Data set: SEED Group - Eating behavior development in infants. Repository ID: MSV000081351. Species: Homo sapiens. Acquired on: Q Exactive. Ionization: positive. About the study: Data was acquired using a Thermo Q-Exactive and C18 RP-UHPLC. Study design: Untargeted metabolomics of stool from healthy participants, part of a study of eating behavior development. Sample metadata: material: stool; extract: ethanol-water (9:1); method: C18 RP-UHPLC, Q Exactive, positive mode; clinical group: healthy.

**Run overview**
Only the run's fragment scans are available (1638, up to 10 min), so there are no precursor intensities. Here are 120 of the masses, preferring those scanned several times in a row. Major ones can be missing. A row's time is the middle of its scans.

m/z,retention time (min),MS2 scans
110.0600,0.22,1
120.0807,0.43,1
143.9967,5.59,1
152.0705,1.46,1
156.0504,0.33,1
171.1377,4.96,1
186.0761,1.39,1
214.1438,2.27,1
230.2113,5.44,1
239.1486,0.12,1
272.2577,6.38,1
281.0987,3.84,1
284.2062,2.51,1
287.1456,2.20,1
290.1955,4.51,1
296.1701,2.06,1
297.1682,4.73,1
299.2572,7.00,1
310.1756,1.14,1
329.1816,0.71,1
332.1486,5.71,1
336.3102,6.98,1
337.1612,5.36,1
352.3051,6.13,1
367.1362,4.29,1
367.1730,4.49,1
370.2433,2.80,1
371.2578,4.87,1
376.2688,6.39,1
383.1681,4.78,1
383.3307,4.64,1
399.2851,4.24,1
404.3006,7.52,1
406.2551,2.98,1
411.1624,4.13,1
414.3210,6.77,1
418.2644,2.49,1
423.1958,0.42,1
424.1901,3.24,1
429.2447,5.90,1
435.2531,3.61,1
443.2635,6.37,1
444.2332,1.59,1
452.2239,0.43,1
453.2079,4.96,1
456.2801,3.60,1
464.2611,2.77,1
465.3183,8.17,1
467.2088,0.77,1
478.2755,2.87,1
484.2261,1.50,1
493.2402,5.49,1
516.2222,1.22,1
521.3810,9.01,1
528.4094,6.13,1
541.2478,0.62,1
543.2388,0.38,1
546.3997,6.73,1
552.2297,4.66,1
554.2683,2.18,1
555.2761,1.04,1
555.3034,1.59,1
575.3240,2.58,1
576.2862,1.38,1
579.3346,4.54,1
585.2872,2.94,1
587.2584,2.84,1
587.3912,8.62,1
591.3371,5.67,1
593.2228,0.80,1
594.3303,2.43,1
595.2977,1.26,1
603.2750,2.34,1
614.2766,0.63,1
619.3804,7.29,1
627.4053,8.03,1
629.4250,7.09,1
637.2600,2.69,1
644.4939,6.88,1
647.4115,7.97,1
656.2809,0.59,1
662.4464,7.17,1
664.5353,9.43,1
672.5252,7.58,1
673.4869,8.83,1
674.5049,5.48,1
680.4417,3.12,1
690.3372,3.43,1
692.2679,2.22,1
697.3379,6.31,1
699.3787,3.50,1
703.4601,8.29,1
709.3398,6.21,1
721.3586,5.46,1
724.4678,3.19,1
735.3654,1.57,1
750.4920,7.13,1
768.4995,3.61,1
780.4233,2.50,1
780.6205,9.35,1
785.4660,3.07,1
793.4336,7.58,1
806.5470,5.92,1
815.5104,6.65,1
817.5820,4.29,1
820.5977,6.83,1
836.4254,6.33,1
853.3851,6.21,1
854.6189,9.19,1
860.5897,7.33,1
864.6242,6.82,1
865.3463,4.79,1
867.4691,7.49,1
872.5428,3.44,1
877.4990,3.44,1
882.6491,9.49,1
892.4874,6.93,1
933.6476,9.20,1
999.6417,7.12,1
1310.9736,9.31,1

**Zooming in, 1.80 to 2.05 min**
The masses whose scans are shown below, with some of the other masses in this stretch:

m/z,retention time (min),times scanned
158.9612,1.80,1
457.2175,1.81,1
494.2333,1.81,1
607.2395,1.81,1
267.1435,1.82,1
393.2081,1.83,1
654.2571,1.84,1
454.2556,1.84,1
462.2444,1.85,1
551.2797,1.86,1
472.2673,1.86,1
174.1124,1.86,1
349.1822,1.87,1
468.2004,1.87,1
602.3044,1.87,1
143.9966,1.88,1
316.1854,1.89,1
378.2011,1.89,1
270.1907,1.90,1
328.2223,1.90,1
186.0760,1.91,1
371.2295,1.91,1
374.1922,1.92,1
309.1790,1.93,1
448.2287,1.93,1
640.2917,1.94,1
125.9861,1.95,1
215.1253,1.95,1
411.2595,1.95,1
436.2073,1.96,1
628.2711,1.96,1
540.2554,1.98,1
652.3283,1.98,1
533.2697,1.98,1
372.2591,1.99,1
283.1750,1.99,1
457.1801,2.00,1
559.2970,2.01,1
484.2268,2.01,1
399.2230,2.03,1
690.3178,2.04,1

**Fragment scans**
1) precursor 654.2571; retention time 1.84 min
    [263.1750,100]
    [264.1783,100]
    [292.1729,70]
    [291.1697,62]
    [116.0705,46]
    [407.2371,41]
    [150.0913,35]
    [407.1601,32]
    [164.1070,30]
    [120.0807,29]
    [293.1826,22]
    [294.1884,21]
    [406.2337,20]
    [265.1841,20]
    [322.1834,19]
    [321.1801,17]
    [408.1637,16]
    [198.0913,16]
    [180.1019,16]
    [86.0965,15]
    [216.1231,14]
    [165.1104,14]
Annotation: Small ions: 164.1070 C10H14NO+, 150.0913 C9H12NO+, 120.0807 C8H10N+, 116.0705 C5H10NO2+, 86.0965 C5H12N+. No formula scored well. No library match.

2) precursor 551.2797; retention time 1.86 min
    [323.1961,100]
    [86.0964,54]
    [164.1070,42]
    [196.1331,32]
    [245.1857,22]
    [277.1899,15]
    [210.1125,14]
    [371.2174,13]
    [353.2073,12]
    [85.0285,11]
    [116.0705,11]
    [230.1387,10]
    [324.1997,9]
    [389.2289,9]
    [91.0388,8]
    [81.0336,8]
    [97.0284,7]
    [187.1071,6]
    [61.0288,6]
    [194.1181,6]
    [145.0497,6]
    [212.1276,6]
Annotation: Precursor loses C6H12O6 to 371.2174. Small ions: 164.1070 C10H14NO+, 145.0497 C6H9O4+, 116.0705 C5H10NO2+, 97.0284 C5H5O2+, 91.0388 C3H7O3+, 86.0964 C5H12N+, 85.0285 C4H5O2+, 81.0336 C5H5O+, 61.0288 C2H5O2+. Ranked ion formulas (unconfirmed): C24H43N2O12+, score 0.30. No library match.

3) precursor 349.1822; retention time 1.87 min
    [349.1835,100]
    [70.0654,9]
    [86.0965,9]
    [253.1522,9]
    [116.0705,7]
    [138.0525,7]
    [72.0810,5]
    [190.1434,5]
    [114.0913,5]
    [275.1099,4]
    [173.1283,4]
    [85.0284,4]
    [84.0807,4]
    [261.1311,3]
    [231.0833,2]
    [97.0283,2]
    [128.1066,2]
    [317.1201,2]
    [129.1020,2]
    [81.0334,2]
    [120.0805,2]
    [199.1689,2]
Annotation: Small ions: 129.1020 C6H13N2O+, 128.1066 C7H14NO+, 120.0805 C8H10N+, 116.0705 C5H10NO2+, 114.0913 C6H12NO+, 97.0283 C5H5O2+, 86.0965 C5H12N+, 85.0284 C4H5O2+, 84.0807 C5H10N+, 81.0334 C5H5O+, 72.0810 C4H10N+, 70.0654 C4H8N+. Ranked ion formulas (unconfirmed): C12H25N6O6+, score 0.09. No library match.

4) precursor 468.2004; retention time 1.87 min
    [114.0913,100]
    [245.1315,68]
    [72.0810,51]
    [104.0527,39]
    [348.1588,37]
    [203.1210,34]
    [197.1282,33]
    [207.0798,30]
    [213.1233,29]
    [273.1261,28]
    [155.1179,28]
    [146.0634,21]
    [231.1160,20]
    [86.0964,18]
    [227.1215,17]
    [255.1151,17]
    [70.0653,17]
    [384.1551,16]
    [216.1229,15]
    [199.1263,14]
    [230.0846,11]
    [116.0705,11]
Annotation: Small ions: 155.1179 C8H15N2O+, 116.0705 C5H10NO2+, 114.0913 C6H12NO+, 86.0964 C5H12N+, 72.0810 C4H10N+, 70.0653 C4H8N+. Ranked ion formulas (unconfirmed): C18H34N3O9S+, score 0.17. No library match.

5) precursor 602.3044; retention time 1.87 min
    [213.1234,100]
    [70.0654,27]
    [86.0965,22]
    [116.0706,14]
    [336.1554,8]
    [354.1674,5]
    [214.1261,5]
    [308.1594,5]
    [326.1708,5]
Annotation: Small ions: 116.0706 C5H10NO2+, 86.0965 C5H12N+, 70.0654 C4H8N+. No formula scored well. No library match.

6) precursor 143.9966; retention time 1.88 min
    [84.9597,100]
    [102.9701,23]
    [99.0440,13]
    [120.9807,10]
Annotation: Likely inorganic or metal-containing ion. This scan alone may not settle the call. Estimated probability 0.78.

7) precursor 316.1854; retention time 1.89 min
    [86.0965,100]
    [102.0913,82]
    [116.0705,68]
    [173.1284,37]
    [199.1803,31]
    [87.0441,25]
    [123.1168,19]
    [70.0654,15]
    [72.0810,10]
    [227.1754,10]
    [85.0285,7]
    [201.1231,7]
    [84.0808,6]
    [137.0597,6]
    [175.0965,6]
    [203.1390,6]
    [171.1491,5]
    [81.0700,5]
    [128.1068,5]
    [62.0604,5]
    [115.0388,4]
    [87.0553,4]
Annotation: Tentative composition C14H26N3O5+. This scan alone may not settle the call. Estimated probability 0.67.
Assigned peaks:
- 62.0604: C2H8NO+
- 70.0654: C4H8N+
- 72.0810: C4H10N+
- 81.0700: C6H9+
- 84.0808: C5H10N+
- 85.0285: C4H5O2+
- 86.0965: C5H12N+
- 87.0441: C4H7O2+
- 87.0553: C3H7N2O+
- 102.0913: C5H12NO+
- 115.0388: C5H7O3+
- 116.0705: C5H10NO2+
- 123.1168: C9H15+ (C5H11N3O5 lost)
- 128.1068: C7H14NO+ (C7H12N2O4 lost)
- 137.0597: C8H9O2+ (C6H17N3O3 lost)
- 171.1491: C9H19N2O+ (C5H7NO4 lost)
- 173.1284: C8H17N2O2+ (C6H9NO3 lost)
- 175.0965: C8H15O4+ (C6H11N3O lost)
- 199.1803: C11H23N2O+ (C3H3NO4 lost)
- 201.1231: C9H17N2O3+ (C5H9NO2 lost)
- 203.1390: C9H19N2O3+ (C5H7NO2 lost)
- 227.1754: C12H23N2O2+ (C2H3NO3 lost)

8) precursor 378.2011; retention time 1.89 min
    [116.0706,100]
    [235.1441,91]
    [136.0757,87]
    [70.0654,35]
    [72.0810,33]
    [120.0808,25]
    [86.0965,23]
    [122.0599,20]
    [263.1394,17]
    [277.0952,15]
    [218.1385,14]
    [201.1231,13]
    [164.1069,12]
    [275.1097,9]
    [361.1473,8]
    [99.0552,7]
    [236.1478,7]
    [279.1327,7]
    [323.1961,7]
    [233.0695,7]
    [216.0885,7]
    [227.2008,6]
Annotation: Likely formula C19H27N3O5 ([M+H]+, ion C19H28N3O5+). Estimated probability 0.94. Class: Carboxylic acids and derivatives.
Candidates for C19H27N3O5 [M+H]+, with the chance of each:
- Val-Tyr-Pro, CC(C)C(N)C(=O)NC(Cc1ccc(O)cc1)C(=O)N1CCCC1C(=O)O, p=0.27
- Tyr-Val-Pro, CC(C)C(NC(=O)C(N)Cc1ccc(O)cc1)C(=O)N1CCCC1C(=O)O, p=0.20
- something else, p=0.53
Assigned peaks:
- 70.0654: C4H8N+
- 72.0810: C4H10N+
- 86.0965: C5H12N+
- 99.0552: C4H7N2O+
- 116.0706: C5H10NO2+
- 120.0808: C8H10N+
- 122.0599: C7H8NO+
- 136.0757: C8H10NO+
- 164.1069: C10H14NO+
- 201.1231: C9H17N2O3+ (C10H11NO2 lost)
- 218.1385: C10H20NO4+ (C9H8N2O lost)
- 235.1441: C13H19N2O2+ (C6H9NO3 lost)
- 263.1394: C14H19N2O3+ (C5H9NO2 lost)
- 277.0952: C14H15NO5+•
- 323.1961: C17H27N2O4+ (C2HNO lost)

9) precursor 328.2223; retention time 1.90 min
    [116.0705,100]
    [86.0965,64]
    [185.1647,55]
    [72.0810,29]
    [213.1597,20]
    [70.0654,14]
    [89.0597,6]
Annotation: Likely formula C16H29N3O4 ([M+H]+, ion C16H30N3O4+). Estimated probability 0.99. Class: Carboxylic acids and derivatives.
Candidates for C16H29N3O4 [M+H]+, with the chance of each:
- Ile-Val-Pro, CCC(C)C(N)C(=O)NC(C(=O)N1CCCC1C(=O)O)C(C)C, p=0.10
- Val-Ile-Pro, CCC(C)C(NC(=O)C(N)C(C)C)C(=O)N1CCCC1C(=O)O, p=0.08
- Leu-Val-Pro, CC(C)CC(N)C(=O)NC(C(=O)N1CCCC1C(=O)O)C(C)C, p=0.06
- Val-Leu-Pro, CC(C)CC(NC(=O)C(N)C(C)C)C(=O)N1CCCC1C(=O)O, p=0.04
- something else, p=0.72
Assigned peaks:
- 70.0654: C4H8N+
- 72.0810: C4H10N+
- 86.0965: C5H12N+
- 116.0705: C5H10NO2+
- 185.1647: C10H21N2O+ (C6H9NO3 lost)
- 213.1597: C11H21N2O2+ (C5H9NO2 lost)

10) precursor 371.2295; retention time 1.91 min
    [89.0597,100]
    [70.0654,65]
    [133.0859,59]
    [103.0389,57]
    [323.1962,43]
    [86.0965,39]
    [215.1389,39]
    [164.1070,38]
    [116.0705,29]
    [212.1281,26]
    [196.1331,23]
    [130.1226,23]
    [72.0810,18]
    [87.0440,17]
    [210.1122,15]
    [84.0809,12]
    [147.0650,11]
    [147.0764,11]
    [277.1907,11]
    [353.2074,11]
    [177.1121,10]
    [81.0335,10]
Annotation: Small ions: 164.1070 C10H14NO+, 147.0764 C5H11N2O3+, 147.0650 C6H11O4+, 130.1226 C7H16NO+, 116.0705 C5H10NO2+, 103.0389 C4H7O3+, 89.0597 C4H9O2+, 87.0440 C4H7O2+, 86.0965 C5H12N+, 84.0809 C5H10N+, 81.0335 C5H5O+, 72.0810 C4H10N+, 70.0654 C4H8N+. Ranked ion formulas (unconfirmed): C17H31N4O5+, score 0.09. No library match.

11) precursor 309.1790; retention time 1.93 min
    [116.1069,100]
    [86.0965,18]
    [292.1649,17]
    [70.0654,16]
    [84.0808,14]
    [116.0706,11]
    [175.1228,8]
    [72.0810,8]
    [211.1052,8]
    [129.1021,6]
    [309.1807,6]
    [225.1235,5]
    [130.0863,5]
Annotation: Likely formula C16H24N2O4 ([M+H]+, ion C16H25N2O4+). Estimated probability 0.73.
Assigned peaks:
- 70.0654: C4H8N+
- 72.0810: C4H10N+
- 84.0808: C5H10N+
- 86.0965: C5H12N+
- 116.0706: C5H10NO2+ (C11H15NO2 lost)
- 116.1069: C6H14NO+ (C10H11NO3 lost)
- 129.1021: C6H13N2O+ (C10H12O3 lost)
- 130.0863: C6H12NO2+ (C10H13NO2 lost)
- 175.1228: C11H15N2+ (C5H10O4 lost)
- 225.1235: C11H17N2O3+ (C5H8O lost)
- 309.1807: precursor

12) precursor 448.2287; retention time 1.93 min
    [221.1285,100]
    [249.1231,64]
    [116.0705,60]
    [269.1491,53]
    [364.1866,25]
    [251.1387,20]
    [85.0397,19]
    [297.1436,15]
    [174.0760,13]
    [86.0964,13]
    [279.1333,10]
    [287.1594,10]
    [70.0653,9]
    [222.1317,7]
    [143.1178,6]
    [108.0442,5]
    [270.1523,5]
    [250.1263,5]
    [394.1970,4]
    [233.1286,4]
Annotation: Likely formula C19H33N3O9 ([M+H]+, ion C19H34N3O9+). Estimated probability 0.80.
Candidates for C19H33N3O9 [M+H]+, with the chance of each:
- CC(C)CC(NC(=O)CNCC(=O)C(O)C(O)C(O)CO)C(=O)N1CCCC1C(=O)O (in silico), p=0.12
- CCC(C)C(NC(=O)CNCC(=O)C(O)C(O)C(O)CO)C(=O)N1CCCC1C(=O)O (in silico), p=0.05
- something else, p=0.83
Assigned peaks:
- 70.0653: C4H8N+
- 85.0397: C3H5N2O+
- 86.0964: C5H12N+
- 108.0442: C6H6NO+
- 116.0705: C5H10NO2+
- 143.1178: C7H15N2O+
- 174.0760: C7H12NO4+
- 221.1285: C12H17N2O2+
- 233.1286: C13H17N2O2+
- 251.1387: C13H19N2O3+ (C6H15NO6 lost)
- 269.1491: C13H21N2O4+ (C6H13NO5 lost)
- 287.1594: C13H23N2O5+ (C6H11NO4 lost)
- 297.1436: C14H21N2O5+ (C5H13NO4 lost)
- 364.1866: C18H26N3O5+
- 394.1970: C19H28N3O6+ (3 H2O lost)

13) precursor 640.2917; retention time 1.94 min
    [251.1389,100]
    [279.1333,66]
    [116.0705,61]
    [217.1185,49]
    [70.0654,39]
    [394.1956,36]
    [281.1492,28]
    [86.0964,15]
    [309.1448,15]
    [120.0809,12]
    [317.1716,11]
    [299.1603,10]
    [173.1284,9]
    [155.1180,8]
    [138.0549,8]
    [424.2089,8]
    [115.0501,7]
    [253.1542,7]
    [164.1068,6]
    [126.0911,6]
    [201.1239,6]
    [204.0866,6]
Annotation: Small ions: 173.1284 C8H17N2O2+, 164.1068 C10H14NO+, 155.1180 C8H15N2O+, 138.0549 C7H8NO2+, 126.0911 C7H12NO+, 120.0809 C8H10N+, 116.0705 C5H10NO2+, 115.0501 C4H7N2O2+, 86.0964 C5H12N+, 70.0654 C4H8N+. Ranked ion formulas (unconfirmed): C26H46N3O15+, score 0.24. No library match.

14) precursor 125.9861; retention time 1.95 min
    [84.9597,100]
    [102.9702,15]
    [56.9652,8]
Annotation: Probably not a sample metabolite as such: calcium adduct ion, CaC3H4NO2+. Estimated probability 0.65.

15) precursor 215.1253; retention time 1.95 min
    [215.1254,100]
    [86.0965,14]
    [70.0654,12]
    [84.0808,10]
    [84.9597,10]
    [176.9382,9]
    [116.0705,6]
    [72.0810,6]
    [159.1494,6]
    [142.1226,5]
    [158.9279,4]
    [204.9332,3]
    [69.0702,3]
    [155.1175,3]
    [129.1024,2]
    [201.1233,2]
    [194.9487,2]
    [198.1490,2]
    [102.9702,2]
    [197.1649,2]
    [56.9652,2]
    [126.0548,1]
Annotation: Likely inorganic or metal-containing ion. This scan alone may not settle the call. Estimated probability 0.78.

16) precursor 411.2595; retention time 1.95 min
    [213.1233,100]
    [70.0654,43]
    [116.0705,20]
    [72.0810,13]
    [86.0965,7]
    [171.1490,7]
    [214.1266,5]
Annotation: Likely CC(C)C(N)C(=O)NC(C(=O)N1CCCC1C(=O)N1CCCC1C(=O)O)C(C)C or a close isomer (C20H34N4O5, [M+H]+). Estimated probability 0.75. Class: Polypeptides.
Assigned peaks:
- 70.0654: C4H8N+
- 72.0810: C4H10N+
- 86.0965: C5H12N+
- 116.0705: C5H10NO2+
- 171.1490: C9H19N2O+
- 213.1233: C10H17N2O3+ (C10H18N2O2 lost)

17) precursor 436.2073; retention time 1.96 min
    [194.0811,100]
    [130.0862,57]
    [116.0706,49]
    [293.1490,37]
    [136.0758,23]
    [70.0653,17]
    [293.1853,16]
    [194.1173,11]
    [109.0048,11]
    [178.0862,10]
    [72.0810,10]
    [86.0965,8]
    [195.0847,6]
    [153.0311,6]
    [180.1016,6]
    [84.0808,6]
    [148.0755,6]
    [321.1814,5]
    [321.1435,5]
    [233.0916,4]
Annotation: Tentative composition C21H30N3O7+. Estimated probability 0.59.
Assigned peaks:
- 70.0653: C4H8N+
- 72.0810: C4H10N+
- 84.0808: C5H10N+
- 86.0965: C5H12N+
- 116.0706: C5H10NO2+
- 130.0862: C6H12NO2+
- 136.0758: C8H10NO+
- 148.0755: C9H10NO+
- 178.0862: C10H12NO2+
- 180.1016: C10H14NO2+
- 194.0811: C10H12NO3+
- 194.1173: C11H16NO2+
- 233.0916: C12H13N2O3+
- 293.1490: C15H21N2O4+ (C6H9NO3 lost)
- 293.1853: C16H25N2O3+ (C5H5NO4 lost)
- 321.1435: C16H21N2O5+ (C5H9NO2 lost)
- 321.1814: C17H25N2O4+ (C4H5NO3 lost)

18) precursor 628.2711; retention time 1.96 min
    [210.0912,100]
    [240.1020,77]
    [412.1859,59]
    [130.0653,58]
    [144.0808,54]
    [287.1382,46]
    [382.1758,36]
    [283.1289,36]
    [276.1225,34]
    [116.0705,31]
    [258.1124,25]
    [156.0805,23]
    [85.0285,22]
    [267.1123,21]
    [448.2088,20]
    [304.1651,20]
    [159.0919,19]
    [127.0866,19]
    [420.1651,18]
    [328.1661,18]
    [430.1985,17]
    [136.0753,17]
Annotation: Precursor loses C6H12O6 to 448.2088, C12H20O10 to 304.1651. Small ions: 159.0919 C10H11N2+, 156.0805 C11H10N+, 144.0808 C10H10N+, 136.0753 C8H10NO+, 130.0653 C9H8N+, 127.0866 C6H11N2O+, 116.0705 C5H10NO2+, 85.0285 C4H5O2+. No formula scored well. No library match.

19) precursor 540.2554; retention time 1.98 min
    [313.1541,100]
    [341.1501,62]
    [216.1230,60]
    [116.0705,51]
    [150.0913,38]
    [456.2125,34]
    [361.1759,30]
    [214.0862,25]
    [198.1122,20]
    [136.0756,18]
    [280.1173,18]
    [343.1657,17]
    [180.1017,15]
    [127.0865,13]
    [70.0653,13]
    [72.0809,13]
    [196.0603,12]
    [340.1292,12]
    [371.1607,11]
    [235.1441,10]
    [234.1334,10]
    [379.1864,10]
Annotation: Likely formula C25H37N3O10 ([M+H]+, ion C25H38N3O10+). Estimated probability 0.89. Class: Carboxylic acids and derivatives.
Candidates for C25H37N3O10 [M+H]+, with the chance of each:
- CC(C)C(NCC(=O)C(O)C(O)C(O)CO)C(=O)NC(Cc1ccc(O)cc1)C(=O)N1CCCC1C(=O)O (in silico), p=0.11
- CC(C)C(NC(=O)C(Cc1ccc(O)cc1)NCC(=O)C(O)C(O)C(O)CO)C(=O)N1CCCC1C(=O)O (in silico), p=0.06
- something else, p=0.83
Assigned peaks:
- 70.0653: C4H8N+
- 72.0809: C4H10N+
- 116.0705: C5H10NO2+
- 127.0865: C6H11N2O+
- 136.0756: C8H10NO+
- 150.0913: C9H12NO+
- 180.1017: C10H14NO2+
- 196.0603: C9H10NO4+
- 198.1122: C10H16NO3+
- 214.0862: C13H12NO2+
- 216.1230: C10H18NO4+
- 234.1334: C10H20NO5+
- 235.1441: C13H19N2O2+
- 280.1173: C14H18NO5+
- 313.1541: C18H21N2O3+
- 343.1657: C19H23N2O4+ (C6H15NO6 lost)
- 361.1759: C19H25N2O5+ (C6H13NO5 lost)
- 379.1864: C19H27N2O6+ (C6H11NO4 lost)
- 456.2125: C24H30N3O6+

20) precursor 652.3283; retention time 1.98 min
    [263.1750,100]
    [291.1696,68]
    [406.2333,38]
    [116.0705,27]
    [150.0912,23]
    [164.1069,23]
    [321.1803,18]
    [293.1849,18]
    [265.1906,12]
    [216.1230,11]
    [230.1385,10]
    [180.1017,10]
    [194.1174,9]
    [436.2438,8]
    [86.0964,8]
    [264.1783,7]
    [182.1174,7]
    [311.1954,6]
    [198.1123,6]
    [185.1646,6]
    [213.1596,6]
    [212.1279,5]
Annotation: Small ions: 164.1069 C10H14NO+, 150.0912 C9H12NO+, 116.0705 C5H10NO2+, 86.0964 C5H12N+. Ranked ion formulas (unconfirmed): C28H50N3O14+, score 0.11. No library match.

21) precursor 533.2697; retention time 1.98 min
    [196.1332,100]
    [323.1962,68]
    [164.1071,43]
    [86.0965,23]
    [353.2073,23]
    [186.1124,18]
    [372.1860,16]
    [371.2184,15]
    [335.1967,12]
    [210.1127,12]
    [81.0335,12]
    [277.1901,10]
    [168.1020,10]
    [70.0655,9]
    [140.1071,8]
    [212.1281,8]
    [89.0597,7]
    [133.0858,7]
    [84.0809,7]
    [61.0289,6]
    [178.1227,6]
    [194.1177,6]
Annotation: Precursor loses C6H10O5 to 371.2184, C6H12O6 to 353.2073. Ranked ion formulas (unconfirmed): C24H41N2O11+, score 0.57. If C24H41N2O11+: assigned ions: 372.1860 C14H30NO10+, 371.2184 C18H31N2O6+, 353.2073 C18H29N2O5+, 335.1967 C18H27N2O4+, 323.1962 C17H27N2O4+, 277.1901 C16H25N2O2+, 212.1281 C11H18NO3+, 210.1127 C11H16NO3+, 196.1332 C11H18NO2+, 194.1177 C11H16NO2+, 186.1124 C9H16NO3+, 178.1227 C11H16NO+, 168.1020 C9H14NO2+, 164.1071 C10H14NO+, 140.1071 C8H14NO+, 89.0597 C4H9O2+, 86.0965 C5H12N+, 84.0809 C5H10N+, 81.0335 C5H5O+, 70.0655 C4H8N+, 61.0289 C2H5O2+. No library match.

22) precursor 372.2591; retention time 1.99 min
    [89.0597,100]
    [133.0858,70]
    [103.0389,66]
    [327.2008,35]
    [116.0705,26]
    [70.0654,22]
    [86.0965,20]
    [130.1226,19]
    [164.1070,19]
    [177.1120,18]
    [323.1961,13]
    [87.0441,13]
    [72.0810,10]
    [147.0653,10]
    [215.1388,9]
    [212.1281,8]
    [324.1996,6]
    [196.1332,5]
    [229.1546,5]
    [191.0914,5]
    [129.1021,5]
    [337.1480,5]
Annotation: Tentative composition C16H38NO8+. Estimated probability 0.51.
Assigned peaks:
- 87.0441: C4H7O2+
- 89.0597: C4H9O2+
- 103.0389: C4H7O3+
- 147.0653: C6H11O4+
- 164.1070: C10H14NO+
- 177.1120: C8H17O4+
- 191.0914: C8H15O5+
- 196.1332: C11H18NO2+
- 327.2008: C14H31O8+ (C2H7N lost)

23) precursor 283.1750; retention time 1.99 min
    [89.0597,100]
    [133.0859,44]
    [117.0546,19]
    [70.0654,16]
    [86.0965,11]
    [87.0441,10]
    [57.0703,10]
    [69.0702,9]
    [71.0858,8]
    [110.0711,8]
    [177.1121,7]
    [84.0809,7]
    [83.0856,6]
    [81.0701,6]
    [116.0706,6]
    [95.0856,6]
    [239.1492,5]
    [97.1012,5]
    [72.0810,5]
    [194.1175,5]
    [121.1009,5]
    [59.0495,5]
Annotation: Small ions: 116.0706 C5H10NO2+, 110.0711 C5H8N3+, 89.0597 C4H9O2+, 86.0965 C5H12N+, 84.0809 C5H10N+, 83.0856 C6H11+, 81.0701 C6H9+, 72.0810 C4H10N+, 71.0858 C5H11+, 70.0654 C4H8N+, 69.0702 C5H9+, 57.0703 C4H9+. No formula scored well. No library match.

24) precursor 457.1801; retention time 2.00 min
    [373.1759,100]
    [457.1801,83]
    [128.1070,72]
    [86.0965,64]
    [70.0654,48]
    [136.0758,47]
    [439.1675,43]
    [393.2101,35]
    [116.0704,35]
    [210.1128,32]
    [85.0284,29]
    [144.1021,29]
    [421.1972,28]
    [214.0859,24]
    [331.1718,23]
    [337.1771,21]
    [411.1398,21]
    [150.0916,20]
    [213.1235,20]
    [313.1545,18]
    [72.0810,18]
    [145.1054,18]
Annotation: Small ions: 150.0916 C9H12NO+, 144.1021 C7H14NO2+, 136.0758 C8H10NO+, 128.1070 C7H14NO+, 116.0704 C5H10NO2+, 86.0965 C5H12N+, 85.0284 C4H5O2+, 72.0810 C4H10N+, 70.0654 C4H8N+. Ranked ion formulas (unconfirmed): C20H29N2O10+, score 0.27. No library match.

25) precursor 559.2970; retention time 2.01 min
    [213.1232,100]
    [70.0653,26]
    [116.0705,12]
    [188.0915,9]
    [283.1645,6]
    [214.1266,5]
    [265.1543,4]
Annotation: Small ions: 116.0705 C5H10NO2+, 70.0653 C4H8N+. Ranked ion formulas (unconfirmed): C25H43N4O10+, score 0.47. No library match.

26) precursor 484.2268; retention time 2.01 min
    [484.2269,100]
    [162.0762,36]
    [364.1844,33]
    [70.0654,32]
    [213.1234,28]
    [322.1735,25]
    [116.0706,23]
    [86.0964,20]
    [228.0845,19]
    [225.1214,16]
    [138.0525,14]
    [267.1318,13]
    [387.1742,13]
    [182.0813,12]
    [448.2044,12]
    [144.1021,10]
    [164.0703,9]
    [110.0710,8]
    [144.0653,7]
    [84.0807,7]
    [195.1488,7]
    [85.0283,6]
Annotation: Likely formula C20H35N3O9 ([M+Na]+, ion C20H35N3NaO9+). Estimated probability 0.79.
Candidates for C20H35N3O9 [M+Na]+, with the chance of each:
- CC(C)CC(NC(=O)C(C)NCC(=O)C(O)C(O)C(O)CO)C(=O)N1CCCC1C(=O)O (in silico), p=0.11
- something else, p=0.89
Assigned peaks:
- 70.0654: C4H8N+
- 84.0807: C5H10N+
- 85.0283: C4H5O2+
- 86.0964: C5H12N+
- 110.0710: C5H8N3+
- 116.0706: C5H10NO2+
- 138.0525: C5H9NNaO2+
- 144.0653: C6H10NO3+
- 144.1021: C7H14NO2+
- 162.0762: C6H12NO4+
- 164.0703: C9H10NO2+
- 182.0813: C9H12NO3+
- 195.1488: C11H19N2O+
- 213.1234: C10H17N2O3+
- 225.1214: C9H18N2NaO3+
- 228.0845: C8H15NNaO5+
- 267.1318: C11H20N2NaO4+
- 322.1735: C14H25N3NaO4+ (C6H10O5 lost)
- 364.1844: C16H27N3NaO5+ (C4H8O4 lost)
- 387.1742: C15H28N2NaO8+ (C5H7NO lost)
- 484.2269: precursor

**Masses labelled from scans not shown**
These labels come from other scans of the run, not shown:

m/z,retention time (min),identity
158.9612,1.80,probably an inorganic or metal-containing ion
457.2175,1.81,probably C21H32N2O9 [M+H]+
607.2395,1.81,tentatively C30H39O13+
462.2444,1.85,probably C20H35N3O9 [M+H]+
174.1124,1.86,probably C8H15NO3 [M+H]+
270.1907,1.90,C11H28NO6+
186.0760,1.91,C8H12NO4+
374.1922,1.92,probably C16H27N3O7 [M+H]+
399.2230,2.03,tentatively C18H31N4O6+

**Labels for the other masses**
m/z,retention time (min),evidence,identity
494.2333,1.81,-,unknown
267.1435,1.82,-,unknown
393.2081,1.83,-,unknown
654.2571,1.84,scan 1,unknown
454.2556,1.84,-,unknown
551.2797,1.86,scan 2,unknown
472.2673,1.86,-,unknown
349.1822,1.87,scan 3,unknown
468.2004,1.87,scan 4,unknown
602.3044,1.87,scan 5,unknown
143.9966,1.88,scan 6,probably an inorganic or metal-containing ion
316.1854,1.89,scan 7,tentatively C14H26N3O5+
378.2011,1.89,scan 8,probably C19H27N3O5 [M+H]+
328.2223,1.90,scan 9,probably C16H29N3O4 [M+H]+
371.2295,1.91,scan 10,unknown
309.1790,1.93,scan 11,probably C16H24N2O4 [M+H]+
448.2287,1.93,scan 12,probably C19H33N3O9 [M+H]+
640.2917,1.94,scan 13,unknown
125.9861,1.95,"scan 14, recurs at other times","probably a calcium adduct ion (perhaps background, or a peak's tail)"
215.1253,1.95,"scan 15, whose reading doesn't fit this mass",unknown
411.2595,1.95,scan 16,"likely CC(C)C(N)C(=O)NC(C(=O)N1CCCC1C(=O)N1CCCC1C(=O)O)C(C)C or an isomer, C20H34N4O5 [M+H]+"
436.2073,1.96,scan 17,tentatively C21H30N3O7+
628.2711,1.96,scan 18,unknown
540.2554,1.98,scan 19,probably C25H37N3O10 [M+H]+
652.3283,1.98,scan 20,unknown
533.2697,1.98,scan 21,unknown
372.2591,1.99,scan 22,tentatively C16H38NO8+
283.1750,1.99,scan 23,unknown
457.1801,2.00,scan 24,unknown
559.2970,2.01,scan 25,unknown
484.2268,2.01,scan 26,probably C20H35N3O9 [M+Na]+
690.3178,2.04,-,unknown